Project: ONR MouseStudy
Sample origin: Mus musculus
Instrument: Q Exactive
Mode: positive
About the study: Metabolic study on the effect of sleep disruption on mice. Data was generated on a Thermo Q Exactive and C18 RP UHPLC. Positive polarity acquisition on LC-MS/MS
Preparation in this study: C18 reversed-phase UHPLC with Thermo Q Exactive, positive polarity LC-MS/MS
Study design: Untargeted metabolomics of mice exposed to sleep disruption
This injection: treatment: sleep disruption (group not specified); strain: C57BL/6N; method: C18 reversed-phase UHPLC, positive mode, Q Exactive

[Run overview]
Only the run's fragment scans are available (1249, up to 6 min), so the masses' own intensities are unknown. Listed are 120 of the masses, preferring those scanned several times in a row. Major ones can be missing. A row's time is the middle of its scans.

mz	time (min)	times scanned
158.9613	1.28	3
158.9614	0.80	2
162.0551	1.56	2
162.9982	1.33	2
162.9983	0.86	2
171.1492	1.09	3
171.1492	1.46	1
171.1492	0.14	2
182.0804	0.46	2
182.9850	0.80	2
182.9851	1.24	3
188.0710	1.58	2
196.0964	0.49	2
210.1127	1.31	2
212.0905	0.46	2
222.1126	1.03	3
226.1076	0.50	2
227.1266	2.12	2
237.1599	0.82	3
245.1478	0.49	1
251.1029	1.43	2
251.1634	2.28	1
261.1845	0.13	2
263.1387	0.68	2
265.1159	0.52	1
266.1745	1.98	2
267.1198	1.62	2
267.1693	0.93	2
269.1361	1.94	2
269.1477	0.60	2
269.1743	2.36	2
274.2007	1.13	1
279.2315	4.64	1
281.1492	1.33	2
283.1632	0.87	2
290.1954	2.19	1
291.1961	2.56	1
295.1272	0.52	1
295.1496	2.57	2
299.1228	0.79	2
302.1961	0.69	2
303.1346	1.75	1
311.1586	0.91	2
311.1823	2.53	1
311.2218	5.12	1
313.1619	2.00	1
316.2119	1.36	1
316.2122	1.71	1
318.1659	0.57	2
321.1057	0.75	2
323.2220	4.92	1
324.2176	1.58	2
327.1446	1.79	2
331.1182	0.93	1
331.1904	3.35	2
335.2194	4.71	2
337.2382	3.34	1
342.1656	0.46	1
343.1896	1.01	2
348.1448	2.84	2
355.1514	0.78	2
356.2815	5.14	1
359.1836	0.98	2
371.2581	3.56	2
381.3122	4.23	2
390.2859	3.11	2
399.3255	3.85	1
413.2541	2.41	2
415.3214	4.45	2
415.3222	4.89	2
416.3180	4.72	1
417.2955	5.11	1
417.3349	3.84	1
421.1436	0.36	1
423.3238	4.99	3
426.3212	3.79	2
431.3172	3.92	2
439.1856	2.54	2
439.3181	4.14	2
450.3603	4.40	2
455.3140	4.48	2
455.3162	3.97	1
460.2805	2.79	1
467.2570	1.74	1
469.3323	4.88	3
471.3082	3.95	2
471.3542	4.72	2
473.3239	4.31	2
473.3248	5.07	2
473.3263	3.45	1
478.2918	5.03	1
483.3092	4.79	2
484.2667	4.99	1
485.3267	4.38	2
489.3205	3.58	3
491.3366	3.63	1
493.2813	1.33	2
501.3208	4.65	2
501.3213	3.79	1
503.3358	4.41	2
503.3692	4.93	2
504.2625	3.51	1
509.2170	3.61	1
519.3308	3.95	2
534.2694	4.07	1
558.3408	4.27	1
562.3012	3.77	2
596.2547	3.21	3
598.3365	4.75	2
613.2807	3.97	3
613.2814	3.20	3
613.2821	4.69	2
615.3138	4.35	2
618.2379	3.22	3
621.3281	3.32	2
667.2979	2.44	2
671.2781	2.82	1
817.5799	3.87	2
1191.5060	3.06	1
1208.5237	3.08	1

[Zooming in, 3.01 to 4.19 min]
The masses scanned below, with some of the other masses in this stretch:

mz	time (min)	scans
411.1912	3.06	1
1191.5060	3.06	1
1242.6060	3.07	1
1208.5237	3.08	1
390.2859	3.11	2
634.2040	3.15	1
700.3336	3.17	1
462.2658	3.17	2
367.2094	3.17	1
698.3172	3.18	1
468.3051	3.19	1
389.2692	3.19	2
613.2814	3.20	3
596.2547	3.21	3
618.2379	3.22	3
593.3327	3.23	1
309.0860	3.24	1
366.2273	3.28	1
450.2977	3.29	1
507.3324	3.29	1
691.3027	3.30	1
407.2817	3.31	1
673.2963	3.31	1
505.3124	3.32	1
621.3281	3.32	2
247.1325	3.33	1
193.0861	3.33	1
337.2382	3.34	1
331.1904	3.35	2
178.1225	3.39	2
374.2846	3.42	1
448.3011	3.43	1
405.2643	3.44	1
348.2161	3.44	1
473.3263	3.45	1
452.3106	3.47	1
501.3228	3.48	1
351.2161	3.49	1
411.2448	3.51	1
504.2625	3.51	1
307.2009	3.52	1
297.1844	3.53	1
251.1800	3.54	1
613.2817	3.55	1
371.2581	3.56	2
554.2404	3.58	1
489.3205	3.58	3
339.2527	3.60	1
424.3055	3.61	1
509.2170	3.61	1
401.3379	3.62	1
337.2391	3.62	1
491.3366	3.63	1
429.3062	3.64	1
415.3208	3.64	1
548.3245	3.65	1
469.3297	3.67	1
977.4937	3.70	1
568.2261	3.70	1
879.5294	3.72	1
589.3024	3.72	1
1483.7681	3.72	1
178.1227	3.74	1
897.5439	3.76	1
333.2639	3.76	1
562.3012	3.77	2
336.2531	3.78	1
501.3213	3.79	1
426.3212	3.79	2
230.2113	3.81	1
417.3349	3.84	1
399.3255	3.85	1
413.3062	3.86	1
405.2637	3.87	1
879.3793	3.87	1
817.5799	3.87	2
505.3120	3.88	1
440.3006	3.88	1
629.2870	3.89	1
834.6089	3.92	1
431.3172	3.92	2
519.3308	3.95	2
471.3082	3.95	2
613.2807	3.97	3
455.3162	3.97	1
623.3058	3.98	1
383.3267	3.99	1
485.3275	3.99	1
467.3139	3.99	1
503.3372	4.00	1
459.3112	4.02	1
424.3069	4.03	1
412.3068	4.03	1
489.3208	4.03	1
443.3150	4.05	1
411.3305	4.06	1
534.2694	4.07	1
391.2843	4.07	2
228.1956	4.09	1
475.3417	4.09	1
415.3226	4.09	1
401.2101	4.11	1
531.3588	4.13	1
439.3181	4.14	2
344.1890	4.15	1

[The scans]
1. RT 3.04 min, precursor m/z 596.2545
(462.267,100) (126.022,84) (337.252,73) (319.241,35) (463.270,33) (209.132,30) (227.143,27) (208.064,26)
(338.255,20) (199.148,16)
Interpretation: Tentatively 3-Sulfocholyltaurine, CC(CCC(=O)NCCS(=O)(=O)O)C1CCC2C3C(O)CC4CC(OS(=O)(=O)O)CCC4(C)C3CC(O)C12C or a related isomer (C26H45NO10S2, [M+H]+). Estimated probability 0.52. Likely class: Steroids and steroid derivatives.
Annotated peaks: 126.022 = C2H8NO3S+ | 199.148 = C15H19+ | 208.064 = C7H14NO4S+ | 209.132 = C16H17+ | 227.143 = C16H19O+ | 319.241 = C24H31+ | 337.252 = C24H33O+ | 462.267 = C22H40NO9+
Ranked candidates for C26H45NO10S2 [M+H]+: 40% 3-Sulfocholyltaurine, CC(CCC(=O)NCCS(=O)(=O)O)C1CCC2C3C(O)CC4CC(OS(=O)(=O)O)CCC4(C)C3CC(O)C12C | 13% CC(CCC(=O)NCCS(=O)(=O)O)C1CCC2C3C(OS(=O)(=O)O)CC4CC(O)CCC4(C)C3CC(O)C12C | 6% CC(CCC(=O)NCCS(=O)(=O)O)C1CCC2C3C(OS(=O)(=O)O)C(O)C4CC(O)CCC4(C)C3CCC12C | 41% not listed

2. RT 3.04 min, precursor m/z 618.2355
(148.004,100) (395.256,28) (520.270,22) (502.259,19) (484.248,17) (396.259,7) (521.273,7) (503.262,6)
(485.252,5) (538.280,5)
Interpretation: Elutes with scan 1, and the two masses fit one molecule, C26H45NO10S2, as [M+H]+ there and [M+Na]+ here. Tentatively 3-Sulfocholyltaurine, CC(CCC(=O)NCCS(=O)(=O)O)C1CCC2C3C(O)CC4CC(OS(=O)(=O)O)CCC4(C)C3CC(O)C12C or a related isomer (C26H45NO10S2, [M+Na]+). Estimated probability 0.52. Likely class: Steroids and steroid derivatives.
Annotated peaks: 520.270 = C26H43NNaO6S+ | 538.280 = C26H45NNaO7S+
Ranked candidates for C26H45NO10S2 [M+Na]+: 14% 3-Sulfocholyltaurine, CC(CCC(=O)NCCS(=O)(=O)O)C1CCC2C3C(O)CC4CC(OS(=O)(=O)O)CCC4(C)C3CC(O)C12C | 9% CC(CCC(=O)NCCS(=O)(=O)O)C1CCC2C3C(OS(=O)(=O)O)CC4CC(O)CCC4(C)C3CC(O)C12C | 7% CC(CCC(=O)NCCS(=O)(=O)O)C1CCC2C3C(OS(=O)(=O)O)C(O)C4CC(O)CCC4(C)C3CCC12C | 70% not listed

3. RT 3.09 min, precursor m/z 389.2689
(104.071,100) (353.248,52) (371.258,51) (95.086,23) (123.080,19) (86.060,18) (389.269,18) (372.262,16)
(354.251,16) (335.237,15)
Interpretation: Ion formula probably C24H37O4+. Estimated probability 0.76. Likely class: Steroids and steroid derivatives.
Annotated peaks: 95.086 = C7H11+ | 123.080 = C8H11O+ | 335.237 = C24H31O+ | 353.248 = C24H33O2+ | 371.258 = C24H35O3+ | 389.269 = precursor

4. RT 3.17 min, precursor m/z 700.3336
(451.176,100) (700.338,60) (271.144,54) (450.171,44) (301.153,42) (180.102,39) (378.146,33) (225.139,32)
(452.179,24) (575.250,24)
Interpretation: Formula: undetermined. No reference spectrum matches.

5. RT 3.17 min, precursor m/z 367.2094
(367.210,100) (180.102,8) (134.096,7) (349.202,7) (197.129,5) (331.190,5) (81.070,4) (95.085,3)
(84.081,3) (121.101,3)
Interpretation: Precursor loses 2 H2O to 331.190. Small ions: 134.096 C9H12N+, 95.085 C7H11+, 84.081 C5H10N+, 81.070 C6H9+. Often a marker: 84.081 (lysine or pipecolate immonium); isomers are possible. Formula: undetermined. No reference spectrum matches.

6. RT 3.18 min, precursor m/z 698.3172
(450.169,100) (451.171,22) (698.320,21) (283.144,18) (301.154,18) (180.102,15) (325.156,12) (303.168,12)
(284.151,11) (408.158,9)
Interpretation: Ion C35H48N5O8S+, likely [M+H]+ of C35H47N5O8S; structure open. Estimated probability 0.84. Likely class: Tetrapyrroles and derivatives.
Annotated peaks: 180.102 = C10H14NO2+ | 698.320 = precursor

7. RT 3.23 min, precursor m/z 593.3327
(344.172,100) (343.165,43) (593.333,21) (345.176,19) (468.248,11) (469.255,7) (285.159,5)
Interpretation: Ion C33H45N4O6+, likely [M+H]+ of C33H44N4O6; structure open. Estimated probability 0.74. Likely class: Tetrapyrroles and derivatives.
Annotated peaks: 285.159 = C17H21N2O2+ | 343.165 = C19H23N2O4+ | 344.172 = C19H24N2O4+• | 468.248 = C26H34N3O5+ | 469.255 = C28H37O6+ | 593.333 = precursor
Ranked candidates for C33H44N4O6 [M+H]+: 16% CCC1=C(C)C(Cc2[nH]c(C=C3N=C(CC4NC(=O)C(C)C4CC)C(C)=C3CCC(=O)O)c(CCC(=O)O)c2C)NC1=O (in silico) | 84% not listed

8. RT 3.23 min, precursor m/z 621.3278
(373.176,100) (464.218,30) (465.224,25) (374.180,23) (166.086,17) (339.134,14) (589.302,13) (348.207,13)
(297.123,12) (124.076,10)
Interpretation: Ion formula probably C34H45N4O7+. Estimated probability 0.74.
Annotated peaks: 124.076 = C7H10NO+ | 166.086 = C9H12NO2+ | 297.123 = C17H17N2O3+ | 339.134 = C19H19N2O4+ | 348.207 = C22H26N3O+ | 373.176 = C20H25N2O5+ | 464.218 = C26H30N3O5+ | 465.224 = C28H33O6+ | 589.302 = C33H41N4O6+

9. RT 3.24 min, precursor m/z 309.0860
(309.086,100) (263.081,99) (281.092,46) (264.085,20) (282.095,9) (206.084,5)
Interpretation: [M+H]+ of C17H12N2O4, probably Flazin, O=C(O)c1cc2c([nH]c3ccccc32)c(-c2ccc(CO)o2)n1. Estimated probability 0.75.
Annotated peaks: 263.081 = C16H11N2O2+ | 281.092 = C16H13N2O3+ | 309.086 = precursor
Ranked candidates for C17H12N2O4 [M+H]+: 75% Flazin, O=C(O)c1cc2c([nH]c3ccccc32)c(-c2ccc(CO)o2)n1 | 25% not listed

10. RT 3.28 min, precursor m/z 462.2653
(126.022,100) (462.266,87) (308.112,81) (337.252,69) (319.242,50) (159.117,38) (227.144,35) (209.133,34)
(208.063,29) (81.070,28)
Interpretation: Ion formula probably C26H40NO4S+. Estimated probability 0.64.
Annotated peaks: 81.070 = C6H9+ | 126.022 = C2H8NO3S+ | 159.117 = C12H15+ | 208.063 = C7H14NO4S+ | 209.133 = C16H17+ | 227.144 = C16H19O+ | 319.242 = C24H31+ | 337.252 = C24H33O+ | 462.266 = precursor

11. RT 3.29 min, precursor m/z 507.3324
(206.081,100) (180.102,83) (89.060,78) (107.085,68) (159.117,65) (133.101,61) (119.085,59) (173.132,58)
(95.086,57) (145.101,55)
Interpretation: Small ions: 173.132 C13H17+, 159.117 C12H15+, 145.101 C11H13+, 133.101 C10H13+, 119.085 C9H11+, 107.085 C8H11+, 95.086 C7H11+, 89.060 C4H9O2+. Often a marker: 89.060 (polyethylene glycol unit); isomers are possible. Formula: undetermined. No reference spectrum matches.

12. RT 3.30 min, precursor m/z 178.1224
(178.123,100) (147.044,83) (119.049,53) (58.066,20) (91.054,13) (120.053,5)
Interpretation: Ion C11H16NO+, likely [M]+ of C11H16NO; structure open. Estimated probability 0.73.
Annotated peaks: 58.066 = C3H8N+ | 91.054 = C7H7+ | 119.049 = C8H7O+ | 178.123 = precursor
Ranked candidates for C11H16NO [M]+: 31% (2-formylphenyl)methyl-trimethylazanium, C[N+](C)(C)Cc1ccccc1C=O | 18% trimethyl(phenacyl)azanium, C[N+](C)(C)CC(=O)c1ccccc1 | 11% (3-formylphenyl)methyl-trimethylazanium, C[N+](C)(C)Cc1cccc(C=O)c1 | 40% not listed

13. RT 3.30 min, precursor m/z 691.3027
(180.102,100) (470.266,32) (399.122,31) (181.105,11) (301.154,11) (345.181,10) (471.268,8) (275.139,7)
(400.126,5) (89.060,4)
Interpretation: Tentative formulas, best first: C29H47N4O15+, score 0.08. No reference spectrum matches.

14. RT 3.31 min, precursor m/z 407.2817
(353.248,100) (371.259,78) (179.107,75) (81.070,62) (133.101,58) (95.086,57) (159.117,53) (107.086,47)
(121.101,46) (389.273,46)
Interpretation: Precursor loses H2O to 389.273, 2 H2O to 371.259. Small ions: 159.117 C12H15+, 133.101 C10H13+, 107.086 C8H11+, 95.086 C7H11+, 81.070 C6H9+. Tentative formulas, best first: C23H40N2O2P+, score 0.11. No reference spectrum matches.

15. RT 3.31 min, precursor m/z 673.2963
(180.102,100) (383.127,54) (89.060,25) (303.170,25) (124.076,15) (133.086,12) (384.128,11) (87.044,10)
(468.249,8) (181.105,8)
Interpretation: Small ions: 89.060 C4H9O2+, 87.044 C4H7O2+. Often a marker: 89.060 (polyethylene glycol unit); isomers are possible. Formula: undetermined. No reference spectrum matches.

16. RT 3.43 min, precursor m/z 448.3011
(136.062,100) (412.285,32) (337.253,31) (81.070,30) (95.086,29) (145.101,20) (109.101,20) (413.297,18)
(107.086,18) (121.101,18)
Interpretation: Small ions: 145.101 C11H13+, 109.101 C8H13+, 107.086 C8H11+, 95.086 C7H11+, 81.070 C6H9+. Formula: undetermined. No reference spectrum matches.

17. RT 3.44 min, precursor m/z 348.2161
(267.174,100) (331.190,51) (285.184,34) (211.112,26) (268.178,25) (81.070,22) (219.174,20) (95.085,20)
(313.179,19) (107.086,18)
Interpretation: Ion C20H30NO4+, likely [M+NH4]+ of C20H26O4; structure open. Estimated probability 0.92.
Annotated peaks: 81.070 = C6H9+ | 95.085 = C7H11+ | 107.086 = C8H11+ | 219.174 = C15H23O+ | 267.174 = C19H23O+ | 285.184 = C19H25O2+ | 313.179 = C20H25O3+ | 331.190 = C20H27O4+
Ranked candidates for C20H26O4 [M+NH4]+: 12% 15-Hydroxy-7-oxodehydroabietic acid, CC(C)(O)c1ccc2c(c1)C(=O)CC1C(C)(C(=O)O)CCCC21C | 5% C=C1C(=O)C23CCC4C(C)(C(=O)O)CCCC4(C)C2=CCC1(O)C3 | 4% C=C1C(=O)C23CCC4C5(C)CCCC4(OC5=O)C2(C)CCC1(O)C3 | 79% not listed

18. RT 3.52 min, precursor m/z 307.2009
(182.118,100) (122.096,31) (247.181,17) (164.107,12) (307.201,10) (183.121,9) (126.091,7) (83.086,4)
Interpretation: Ion formula probably C17H27N2O3+. Estimated probability 0.51.
Annotated peaks: 83.086 = C6H11+ | 122.096 = C8H12N+ | 126.091 = C7H12NO+ | 164.107 = C10H14NO+ | 182.118 = C10H16NO2+ | 247.181 = C15H23N2O+ | 307.201 = precursor

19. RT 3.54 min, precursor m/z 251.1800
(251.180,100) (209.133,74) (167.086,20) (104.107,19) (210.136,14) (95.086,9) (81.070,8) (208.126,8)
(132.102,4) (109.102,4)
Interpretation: The ion is C19H23+. Estimated probability 0.99.
Annotated peaks: 81.070 = C6H9+ | 95.086 = C7H11+ | 109.102 = C8H13+ | 167.086 = C13H11+ | 208.126 = C16H16+• | 209.133 = C16H17+ | 251.180 = precursor

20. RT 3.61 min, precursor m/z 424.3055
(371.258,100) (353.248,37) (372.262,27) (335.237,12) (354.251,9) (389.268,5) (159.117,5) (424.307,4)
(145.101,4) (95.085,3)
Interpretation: [M+NH4]+ of C24H38O5; probably 3-Dehydrocholic acid, CC(CCC(=O)O)C1CCC2C3C(O)CC4CC(=O)CCC4(C)C3CC(O)C12C or a near isomer. Estimated probability 0.88. Likely class: Steroids and steroid derivatives.
Annotated peaks: 159.117 = C12H15+ | 335.237 = C24H31O+ | 353.248 = C24H33O2+ | 371.258 = C24H35O3+ | 389.268 = C24H37O4+ | 424.307 = precursor
Ranked candidates for C24H38O5 [M+NH4]+: 39% 3-Dehydrocholic acid, CC(CCC(=O)O)C1CCC2C3C(O)CC4CC(=O)CCC4(C)C3CC(O)C12C | 61% not listed

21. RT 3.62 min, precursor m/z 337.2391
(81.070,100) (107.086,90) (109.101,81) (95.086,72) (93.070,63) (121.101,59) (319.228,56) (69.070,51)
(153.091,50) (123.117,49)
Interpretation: The ion is C20H33O4+. Estimated probability 1.00.
Annotated peaks: 69.070 = C5H9+ | 81.070 = C6H9+ | 93.070 = C7H9+ | 95.086 = C7H11+ | 107.086 = C8H11+ | 109.101 = C8H13+ | 123.117 = C9H15+ | 153.091 = C9H13O2+ | 319.228 = C20H31O3+

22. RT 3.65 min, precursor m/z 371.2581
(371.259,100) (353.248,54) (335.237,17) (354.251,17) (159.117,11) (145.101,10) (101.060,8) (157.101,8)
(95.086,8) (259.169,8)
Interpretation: Appears at about the same time as scan 20, and the two masses fit one molecule, C24H38O5, as [M+NH4]+ there and [M+H-2H2O]+ here. The ion is then C24H35O3+.
Annotated peaks: 95.086 = C7H11+ | 101.060 = C5H9O2+ | 145.101 = C11H13+ | 157.101 = C12H13+ | 159.117 = C12H15+ | 259.169 = C17H23O2+ | 335.237 = C24H31O+ | 353.248 = C24H33O2+ | 371.259 = precursor

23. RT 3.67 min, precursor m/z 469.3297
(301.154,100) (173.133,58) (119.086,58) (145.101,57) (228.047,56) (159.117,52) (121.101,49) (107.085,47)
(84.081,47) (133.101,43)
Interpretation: Small ions: 173.133 C13H17+, 159.117 C12H15+, 145.101 C11H13+, 133.101 C10H13+, 119.086 C9H11+, 107.085 C8H11+, 84.081 C5H10N+. Often a marker: 84.081 (lysine or pipecolate immonium); isomers are possible. Formula: undetermined. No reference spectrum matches.

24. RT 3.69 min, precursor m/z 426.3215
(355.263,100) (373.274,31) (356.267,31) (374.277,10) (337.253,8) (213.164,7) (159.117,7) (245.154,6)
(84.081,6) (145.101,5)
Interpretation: The ion is C24H44NO5+. Estimated probability 1.00. Likely class: Steroids and steroid derivatives.
Annotated peaks: 145.101 = C11H13+ | 159.117 = C12H15+ | 213.164 = C16H21+ | 337.253 = C24H33O+ | 355.263 = C24H35O2+ | 373.274 = C24H37O3+

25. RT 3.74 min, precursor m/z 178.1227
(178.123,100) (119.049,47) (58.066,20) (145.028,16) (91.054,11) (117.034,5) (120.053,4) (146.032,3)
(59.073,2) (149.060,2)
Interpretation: The ion is C11H16NO+. Estimated probability 1.00.
Annotated peaks: 58.066 = C3H8N+ | 91.054 = C7H7+ | 119.049 = C8H7O+ | 178.123 = precursor
Ranked candidates for C11H16NO [M]+: 16% (2-formylphenyl)methyl-trimethylazanium, C[N+](C)(C)Cc1ccccc1C=O | 9% trimethyl(phenacyl)azanium, C[N+](C)(C)CC(=O)c1ccccc1 | 6% (3-formylphenyl)methyl-trimethylazanium, C[N+](C)(C)Cc1cccc(C=O)c1 | 69% not listed

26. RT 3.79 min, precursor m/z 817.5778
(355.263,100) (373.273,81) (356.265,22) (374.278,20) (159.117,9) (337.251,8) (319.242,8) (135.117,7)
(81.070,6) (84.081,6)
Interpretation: Ion formula probably C48H81O10+. Estimated probability 0.72.
Annotated peaks: 81.070 = C6H9+ | 135.117 = C10H15+ | 159.117 = C12H15+ | 319.242 = C24H31+ | 337.251 = C24H33O+ | 355.263 = C24H35O2+ | 373.273 = C24H37O3+

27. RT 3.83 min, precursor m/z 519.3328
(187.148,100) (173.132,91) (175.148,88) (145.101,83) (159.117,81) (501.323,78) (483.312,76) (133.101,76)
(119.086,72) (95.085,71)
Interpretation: Level 3: related to the [M+H]+ ion of 9-acetyl-17-hydroxy-10,14-dimethyl-20-oxahexacyclo[11.9.0.0<2,10>.0<4,9>.0<14, 19>.0<19,21>]docosane, CC(=O)C12CCCCC1CC1C3CC4OC45CC(O)CCC5(C)C3CCC12C, with +C5H8O4 (+132.0423 Da). Ion C30H47O7+, neutral C30H46O7. The scaffold is a hypothesis.
Annotated peaks: 95.085 = C7H11+ | 119.086 = C9H11+ | 133.101 = C10H13+ | 145.101 = C11H13+ | 159.117 = C12H15+ | 173.132 = C13H17+ | 175.148 = C13H19+ | 187.148 = C14H19+ | 483.312 = C30H43O5+ | 501.323 = C30H45O6+

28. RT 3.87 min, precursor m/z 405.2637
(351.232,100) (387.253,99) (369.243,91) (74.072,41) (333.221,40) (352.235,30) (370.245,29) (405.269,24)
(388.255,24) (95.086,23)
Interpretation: Level 3: related to the [M+H-2H2O]+ ion of 3alpha,6beta,7beta,12alpha-Tetrahydroxy-5beta-cholan-24-oic Acid, CC(CCC(=O)O)C1CCC2C3C(O)C(O)C4CC(O)CCC4(C)C3CC(O)C12C, with +O (+15.9949 Da). That gives C24H37O5+. The link is tentative.
Annotated peaks: 95.086 = C7H11+ | 333.221 = C24H29O+ | 351.232 = C24H31O2+ | 369.243 = C24H33O3+ | 387.253 = C24H35O4+

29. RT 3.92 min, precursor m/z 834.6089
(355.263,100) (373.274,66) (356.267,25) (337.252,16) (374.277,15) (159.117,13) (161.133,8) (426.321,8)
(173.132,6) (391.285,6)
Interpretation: [2M+NH4]+ of C24H40O5; probably Muricholic acid, CC(CCC(=O)O)C1CCC2C3C(O)C(O)C4CC(O)CCC4(C)C3CCC12C or a near isomer. Estimated probability 0.77. Likely class: Steroids and steroid derivatives. Another ion of the same compound would help confirm this.
Annotated peaks: 159.117 = C12H15+ | 161.133 = C12H17+ | 173.132 = C13H17+ | 337.252 = C24H33O+ | 355.263 = C24H35O2+ | 373.274 = C24H37O3+ | 391.285 = C24H39O4+ | 426.321 = C24H44NO5+

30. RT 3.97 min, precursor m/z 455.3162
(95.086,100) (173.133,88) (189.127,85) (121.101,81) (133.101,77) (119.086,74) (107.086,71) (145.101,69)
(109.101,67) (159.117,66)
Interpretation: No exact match. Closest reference: Asiatic Acid, CC1CCC2(C(=O)O)CCC3(C)C(=CCC4C5(C)CC(O)C(O)C(C)(CO)C5CCC43C)C2C1C ([M+H-H2O]+ 471.3469), shifted by -16.0313 (-CH4). That gives C29H43O4+. The formula is firmer than the structure.
Annotated peaks: 95.086 = C7H11+ | 107.086 = C8H11+ | 109.101 = C8H13+ | 119.086 = C9H11+ | 133.101 = C10H13+ | 145.101 = C11H13+ | 159.117 = C12H15+ | 173.133 = C13H17+ | 189.127 = C13H17O+

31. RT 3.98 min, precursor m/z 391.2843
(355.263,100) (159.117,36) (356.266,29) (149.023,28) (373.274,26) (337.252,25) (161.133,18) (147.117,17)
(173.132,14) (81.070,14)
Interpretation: Ion C24H39O4+, likely [M+H]+ of C24H38O4; structure open. Estimated probability 0.81. Likely class: Steroids and steroid derivatives.
Annotated peaks: 81.070 = C6H9+ | 147.117 = C11H15+ | 149.023 = C8H5O3+ | 159.117 = C12H15+ | 161.133 = C12H17+ | 173.132 = C13H17+ | 337.252 = C24H33O+ | 355.263 = C24H35O2+ | 373.274 = C24H37O3+
Ranked candidates for C24H38O4 [M+H]+: 6% 3beta,6beta-Dihydroxychol-4-en-24-oic Acid, CC(CCC(=O)O)C1CCC2C3CC(O)C4=CC(O)CCC4(C)C3CCC12C | 6% 3beta,7beta-Dihydroxychol-5-en-24-oic Acid, CC(CCC(=O)O)C1CCC2C3C(O)C=C4CC(O)CCC4(C)C3CCC12C | 88% not listed

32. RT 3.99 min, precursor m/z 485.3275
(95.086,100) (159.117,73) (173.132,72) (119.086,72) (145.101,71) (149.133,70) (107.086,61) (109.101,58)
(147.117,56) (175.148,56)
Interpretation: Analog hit: Asiatic Acid | CC1CCC2(C(=O)O)CCC3(C)C(=CCC4C5(C)CC(O)C(O)C(C)(CO)C5CCC43C)C2C1C | [M+H-H2O]+ | delta +13.9793 | +O -H2. That gives C30H45O5+. Suggests CH2 oxidized to a carbonyl. The formula is firmer than the structure.
Annotated peaks: 95.086 = C7H11+ | 107.086 = C8H11+ | 109.101 = C8H13+ | 119.086 = C9H11+ | 145.101 = C11H13+ | 147.117 = C11H15+ | 149.133 = C11H17+ | 159.117 = C12H15+ | 173.132 = C13H17+ | 175.148 = C13H19+

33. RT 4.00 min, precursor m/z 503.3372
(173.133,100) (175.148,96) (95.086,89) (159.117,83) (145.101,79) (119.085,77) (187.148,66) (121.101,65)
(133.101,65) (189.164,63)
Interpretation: C30H46O6, [M+H]+: ilexgeninA or an isomer (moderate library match). CC1CCC2(C(=O)O)CCC3(C)C(=CCC4C5(C)CCC(O)C(C)(C(=O)O)C5CCC43C)C2C1(C)O. Class: Prenol lipids.
Annotated peaks: 95.086 = C7H11+ | 119.085 = C9H11+ | 133.101 = C10H13+ | 145.101 = C11H13+ | 159.117 = C12H15+ | 173.133 = C13H17+ | 175.148 = C13H19+ | 187.148 = C14H19+ | 189.164 = C14H21+

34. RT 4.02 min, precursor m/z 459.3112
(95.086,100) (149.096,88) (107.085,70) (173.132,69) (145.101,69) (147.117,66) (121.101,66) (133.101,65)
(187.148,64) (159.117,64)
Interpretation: The ion is C28H43O5+. Estimated probability 1.00.
Annotated peaks: 95.086 = C7H11+ | 107.085 = C8H11+ | 133.101 = C10H13+ | 145.101 = C11H13+ | 147.117 = C11H15+ | 149.096 = C10H13O+ | 159.117 = C12H15+ | 173.132 = C13H17+ | 187.148 = C14H19+

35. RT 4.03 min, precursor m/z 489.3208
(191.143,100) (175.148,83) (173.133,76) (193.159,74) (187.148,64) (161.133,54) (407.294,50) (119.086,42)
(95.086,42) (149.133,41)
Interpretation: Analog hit: ilexgeninA | CC1CCC2(C(=O)O)CCC3(C)C(=CCC4C5(C)CCC(O)C(C)(C(=O)O)C5CCC43C)C2C1(C)O | [M+H]+ | delta -14.0157 | -CH2. Likely C29H44O6, observed as [M+H]+. The scaffold is a hypothesis.
Annotated peaks: 95.086 = C7H11+ | 119.086 = C9H11+ | 149.133 = C11H17+ | 161.133 = C12H17+ | 173.133 = C13H17+ | 175.148 = C13H19+ | 187.148 = C14H19+ | 193.159 = C13H21O+ | 407.294 = C28H39O2+

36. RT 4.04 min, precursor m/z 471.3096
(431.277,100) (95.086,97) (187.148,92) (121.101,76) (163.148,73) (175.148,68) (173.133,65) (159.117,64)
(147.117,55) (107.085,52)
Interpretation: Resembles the [M+H-H2O]+ spectrum of Arjungenin (CC1(C)CCC2(C(=O)O)CCC3(C)C(=CCC4C5(C)CC(O)C(O)C(C)(CO)C5CCC43C)C2C1O, m/z 487.3418); the precursor differs by -CH4. That gives C29H43O5+. The scaffold is a hypothesis.
Annotated peaks: 95.086 = C7H11+ | 107.085 = C8H11+ | 147.117 = C11H15+ | 159.117 = C12H15+ | 163.148 = C12H19+ | 173.133 = C13H17+ | 175.148 = C13H19+ | 187.148 = C14H19+

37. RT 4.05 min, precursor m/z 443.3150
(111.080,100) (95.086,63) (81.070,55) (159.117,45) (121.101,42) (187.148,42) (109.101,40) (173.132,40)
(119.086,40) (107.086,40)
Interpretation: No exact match. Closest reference: 3-O-acetyl-11-hydroxy-beta-boswellic acid, CC(=O)OC1CCC2(C)C(CCC3(C)C2C(O)C=C2C4C(C)C(C)CCC4(C)CCC23C)C1(C)C(=O)O ([M+H-H2O]+ 497.3625), shifted by -54.0470 (-C4H6). That gives C28H43O4+. Treat the relationship as a lead only.
Annotated peaks: 81.070 = C6H9+ | 95.086 = C7H11+ | 107.086 = C8H11+ | 109.101 = C8H13+ | 119.086 = C9H11+ | 159.117 = C12H15+ | 173.132 = C13H17+ | 187.148 = C14H19+

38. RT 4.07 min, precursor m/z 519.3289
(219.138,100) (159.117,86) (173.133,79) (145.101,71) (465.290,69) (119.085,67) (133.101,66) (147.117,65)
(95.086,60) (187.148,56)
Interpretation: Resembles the [M+H]+ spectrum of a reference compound (CC1CCC2(C(=O)O)CCC3(C)C(=CCC4C5(C)C(O)C(O)C(O)C(C)(C)C5CCC43C)C2C1(C)O, m/z 505.3524); the precursor differs by +O -H2. So [M+H]+ of C30H46O7. The scaffold is a hypothesis.
Annotated peaks: 95.086 = C7H11+ | 119.085 = C9H11+ | 133.101 = C10H13+ | 145.101 = C11H13+ | 147.117 = C11H15+ | 159.117 = C12H15+ | 173.133 = C13H17+ | 187.148 = C14H19+ | 219.138 = C14H19O2+

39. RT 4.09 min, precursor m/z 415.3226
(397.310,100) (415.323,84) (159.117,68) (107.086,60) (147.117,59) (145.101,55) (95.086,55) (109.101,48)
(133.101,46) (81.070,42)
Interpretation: The ion is C27H43O3+. Estimated probability 1.00. Likely class: Steroids and steroid derivatives.
Annotated peaks: 81.070 = C6H9+ | 95.086 = C7H11+ | 107.086 = C8H11+ | 109.101 = C8H13+ | 133.101 = C10H13+ | 145.101 = C11H13+ | 147.117 = C11H15+ | 159.117 = C12H15+ | 397.310 = C27H41O2+ | 415.323 = precursor

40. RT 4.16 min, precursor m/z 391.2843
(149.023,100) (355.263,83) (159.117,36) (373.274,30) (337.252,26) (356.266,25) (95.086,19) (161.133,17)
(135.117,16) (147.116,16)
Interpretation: The ion is C24H39O4+. Estimated probability 1.00. Likely class: Steroids and steroid derivatives.
Annotated peaks: 95.086 = C7H11+ | 135.117 = C10H15+ | 147.116 = C11H15+ | 149.023 = C8H5O3+ | 159.117 = C12H15+ | 161.133 = C12H17+ | 337.252 = C24H33O+ | 355.263 = C24H35O2+ | 373.274 = C24H37O3+

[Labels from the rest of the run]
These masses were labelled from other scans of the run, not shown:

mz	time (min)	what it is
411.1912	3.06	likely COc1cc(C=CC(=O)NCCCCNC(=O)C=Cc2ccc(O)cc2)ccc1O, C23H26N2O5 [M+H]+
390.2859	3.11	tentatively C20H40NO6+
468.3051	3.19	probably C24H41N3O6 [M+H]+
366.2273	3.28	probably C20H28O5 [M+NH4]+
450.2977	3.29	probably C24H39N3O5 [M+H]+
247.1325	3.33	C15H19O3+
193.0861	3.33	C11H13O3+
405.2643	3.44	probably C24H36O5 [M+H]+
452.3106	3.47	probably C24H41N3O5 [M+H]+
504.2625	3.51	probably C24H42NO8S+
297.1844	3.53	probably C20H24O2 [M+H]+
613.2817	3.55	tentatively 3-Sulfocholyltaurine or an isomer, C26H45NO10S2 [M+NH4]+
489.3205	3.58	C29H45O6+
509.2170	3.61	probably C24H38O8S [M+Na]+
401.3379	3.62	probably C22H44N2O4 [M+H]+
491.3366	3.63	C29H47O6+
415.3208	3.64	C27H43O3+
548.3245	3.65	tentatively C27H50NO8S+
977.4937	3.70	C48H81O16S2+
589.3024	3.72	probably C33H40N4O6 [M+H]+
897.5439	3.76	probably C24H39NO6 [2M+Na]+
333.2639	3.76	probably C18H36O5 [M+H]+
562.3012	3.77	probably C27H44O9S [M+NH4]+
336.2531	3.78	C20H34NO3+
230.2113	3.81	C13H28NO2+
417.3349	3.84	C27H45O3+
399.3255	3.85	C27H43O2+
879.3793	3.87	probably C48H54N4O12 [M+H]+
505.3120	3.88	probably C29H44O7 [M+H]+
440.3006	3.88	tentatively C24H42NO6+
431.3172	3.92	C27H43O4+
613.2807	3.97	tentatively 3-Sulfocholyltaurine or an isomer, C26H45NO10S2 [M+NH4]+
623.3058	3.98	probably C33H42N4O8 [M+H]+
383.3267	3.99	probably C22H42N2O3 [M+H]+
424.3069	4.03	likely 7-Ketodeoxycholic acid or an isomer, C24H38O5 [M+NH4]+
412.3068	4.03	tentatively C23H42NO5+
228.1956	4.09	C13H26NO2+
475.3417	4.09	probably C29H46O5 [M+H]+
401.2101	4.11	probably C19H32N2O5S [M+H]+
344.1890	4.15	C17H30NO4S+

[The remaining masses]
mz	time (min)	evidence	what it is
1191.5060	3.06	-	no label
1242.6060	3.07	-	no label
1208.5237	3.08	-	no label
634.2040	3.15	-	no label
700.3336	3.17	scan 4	no label
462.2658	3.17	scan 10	tentatively C26H40NO4S+
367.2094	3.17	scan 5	no label
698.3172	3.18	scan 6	probably C35H47N5O8S [M+H]+
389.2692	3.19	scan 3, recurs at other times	tentatively C24H37O4+ (perhaps background, or a peak's tail)
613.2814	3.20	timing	probably [M+NH4]+ of the molecule that gives 596.2547 (tentatively 3-Sulfocholyltaurine or an isomer)
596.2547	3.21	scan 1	tentatively 3-Sulfocholyltaurine or an isomer, C26H45NO10S2 [M+H]+
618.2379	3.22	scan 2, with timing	probably [M+Na]+ of the molecule that gives 596.2547 (tentatively 3-Sulfocholyltaurine or an isomer)
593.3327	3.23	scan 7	probably C33H44N4O6 [M+H]+
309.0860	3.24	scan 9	likely Flazin, C17H12N2O4 [M+H]+
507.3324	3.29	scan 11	no label
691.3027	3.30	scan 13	no label
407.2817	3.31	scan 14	no label
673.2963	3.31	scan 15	no label
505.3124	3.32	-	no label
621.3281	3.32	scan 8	tentatively C34H45N4O7+
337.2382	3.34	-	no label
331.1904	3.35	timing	probably [M+H-H2O]+ of the molecule that gives 366.2273 (C20H28O5)
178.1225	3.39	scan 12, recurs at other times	probably C11H16NO [M]+ (perhaps background, or a peak's tail)
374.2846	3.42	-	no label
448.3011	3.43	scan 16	no label
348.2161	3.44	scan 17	probably C20H26O4 [M+NH4]+
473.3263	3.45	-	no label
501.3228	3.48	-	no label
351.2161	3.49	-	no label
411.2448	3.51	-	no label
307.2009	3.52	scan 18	tentatively C17H27N2O3+
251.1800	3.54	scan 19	C19H23+
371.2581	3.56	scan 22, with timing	probably [M+H-2H2O]+ of the molecule that gives 424.3055 (likely 3-Dehydrocholic acid or an isomer)
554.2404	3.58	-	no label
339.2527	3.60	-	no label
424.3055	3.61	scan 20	likely 3-Dehydrocholic acid or an isomer, C24H38O5 [M+NH4]+
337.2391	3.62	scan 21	C20H33O4+
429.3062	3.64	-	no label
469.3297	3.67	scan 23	no label
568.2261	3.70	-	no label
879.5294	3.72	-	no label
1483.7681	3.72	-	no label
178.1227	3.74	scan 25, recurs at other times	C11H16NO+ (perhaps background, or a peak's tail)
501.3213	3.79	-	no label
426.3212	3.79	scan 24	C24H44NO5+
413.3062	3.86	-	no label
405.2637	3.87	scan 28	C24H37O5+
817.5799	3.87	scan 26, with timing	probably [2M+H]+ of the molecule that gives 834.6089 (likely Muricholic acid or an isomer)
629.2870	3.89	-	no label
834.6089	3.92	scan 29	likely Muricholic acid or an isomer, C24H40O5 [2M+NH4]+
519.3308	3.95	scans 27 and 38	probably C30H46O7 [M+H]+
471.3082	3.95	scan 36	C29H43O5+
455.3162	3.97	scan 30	C29H43O4+
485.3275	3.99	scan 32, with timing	probably [M+H-H2O]+ of the molecule that gives 503.3372 (tentatively ilexgeninA or an isomer)
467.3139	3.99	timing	probably [M+H-2H2O]+ of the molecule that gives 503.3372 (tentatively ilexgeninA or an isomer)
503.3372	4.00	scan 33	tentatively ilexgeninA or an isomer, C30H46O6 [M+H]+
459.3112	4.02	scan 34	C28H43O5+
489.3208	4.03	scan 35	probably C29H44O6 [M+H]+
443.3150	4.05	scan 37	C28H43O4+
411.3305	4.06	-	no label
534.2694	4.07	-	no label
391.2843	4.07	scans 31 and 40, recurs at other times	probably C24H38O4 [M+H]+ (perhaps background, or a peak's tail)
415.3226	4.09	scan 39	C27H43O3+
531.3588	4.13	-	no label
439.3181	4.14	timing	probably [M+H-2H2O]+ of the molecule that gives 475.3417 (C29H46O5)

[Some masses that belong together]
- At 3.21 min, 3 masses probably come from one molecule, tentatively 3-Sulfocholyltaurine or an isomer (C26H45NO10S2): 596.2547 [M+H]+, 618.2379 [M+Na]+ and 613.2814 [M+NH4]+.
- At 3.28 min, 2 masses probably come from one molecule, C20H28O5: 366.2273 [M+NH4]+ and 331.1904 [M+H-H2O]+.
- At 3.61 min, 2 masses probably come from one molecule, likely 3-Dehydrocholic acid or an isomer (C24H38O5): 424.3055 [M+NH4]+ and 371.2581 [M+H-2H2O]+.
- At 3.92 min, 2 masses probably come from one molecule, likely Muricholic acid or an isomer (C24H40O5): 834.6089 [2M+NH4]+ and 817.5799 [2M+H]+.
- At 4.00 min, 3 masses probably come from one molecule, tentatively ilexgeninA or an isomer (C30H46O6): 503.3372 [M+H]+, 485.3275 [M+H-H2O]+ and 467.3139 [M+H-2H2O]+.
- At 4.09 min, 2 masses probably come from one molecule, C29H46O5: 475.3417 [M+H]+ and 439.3181 [M+H-2H2O]+.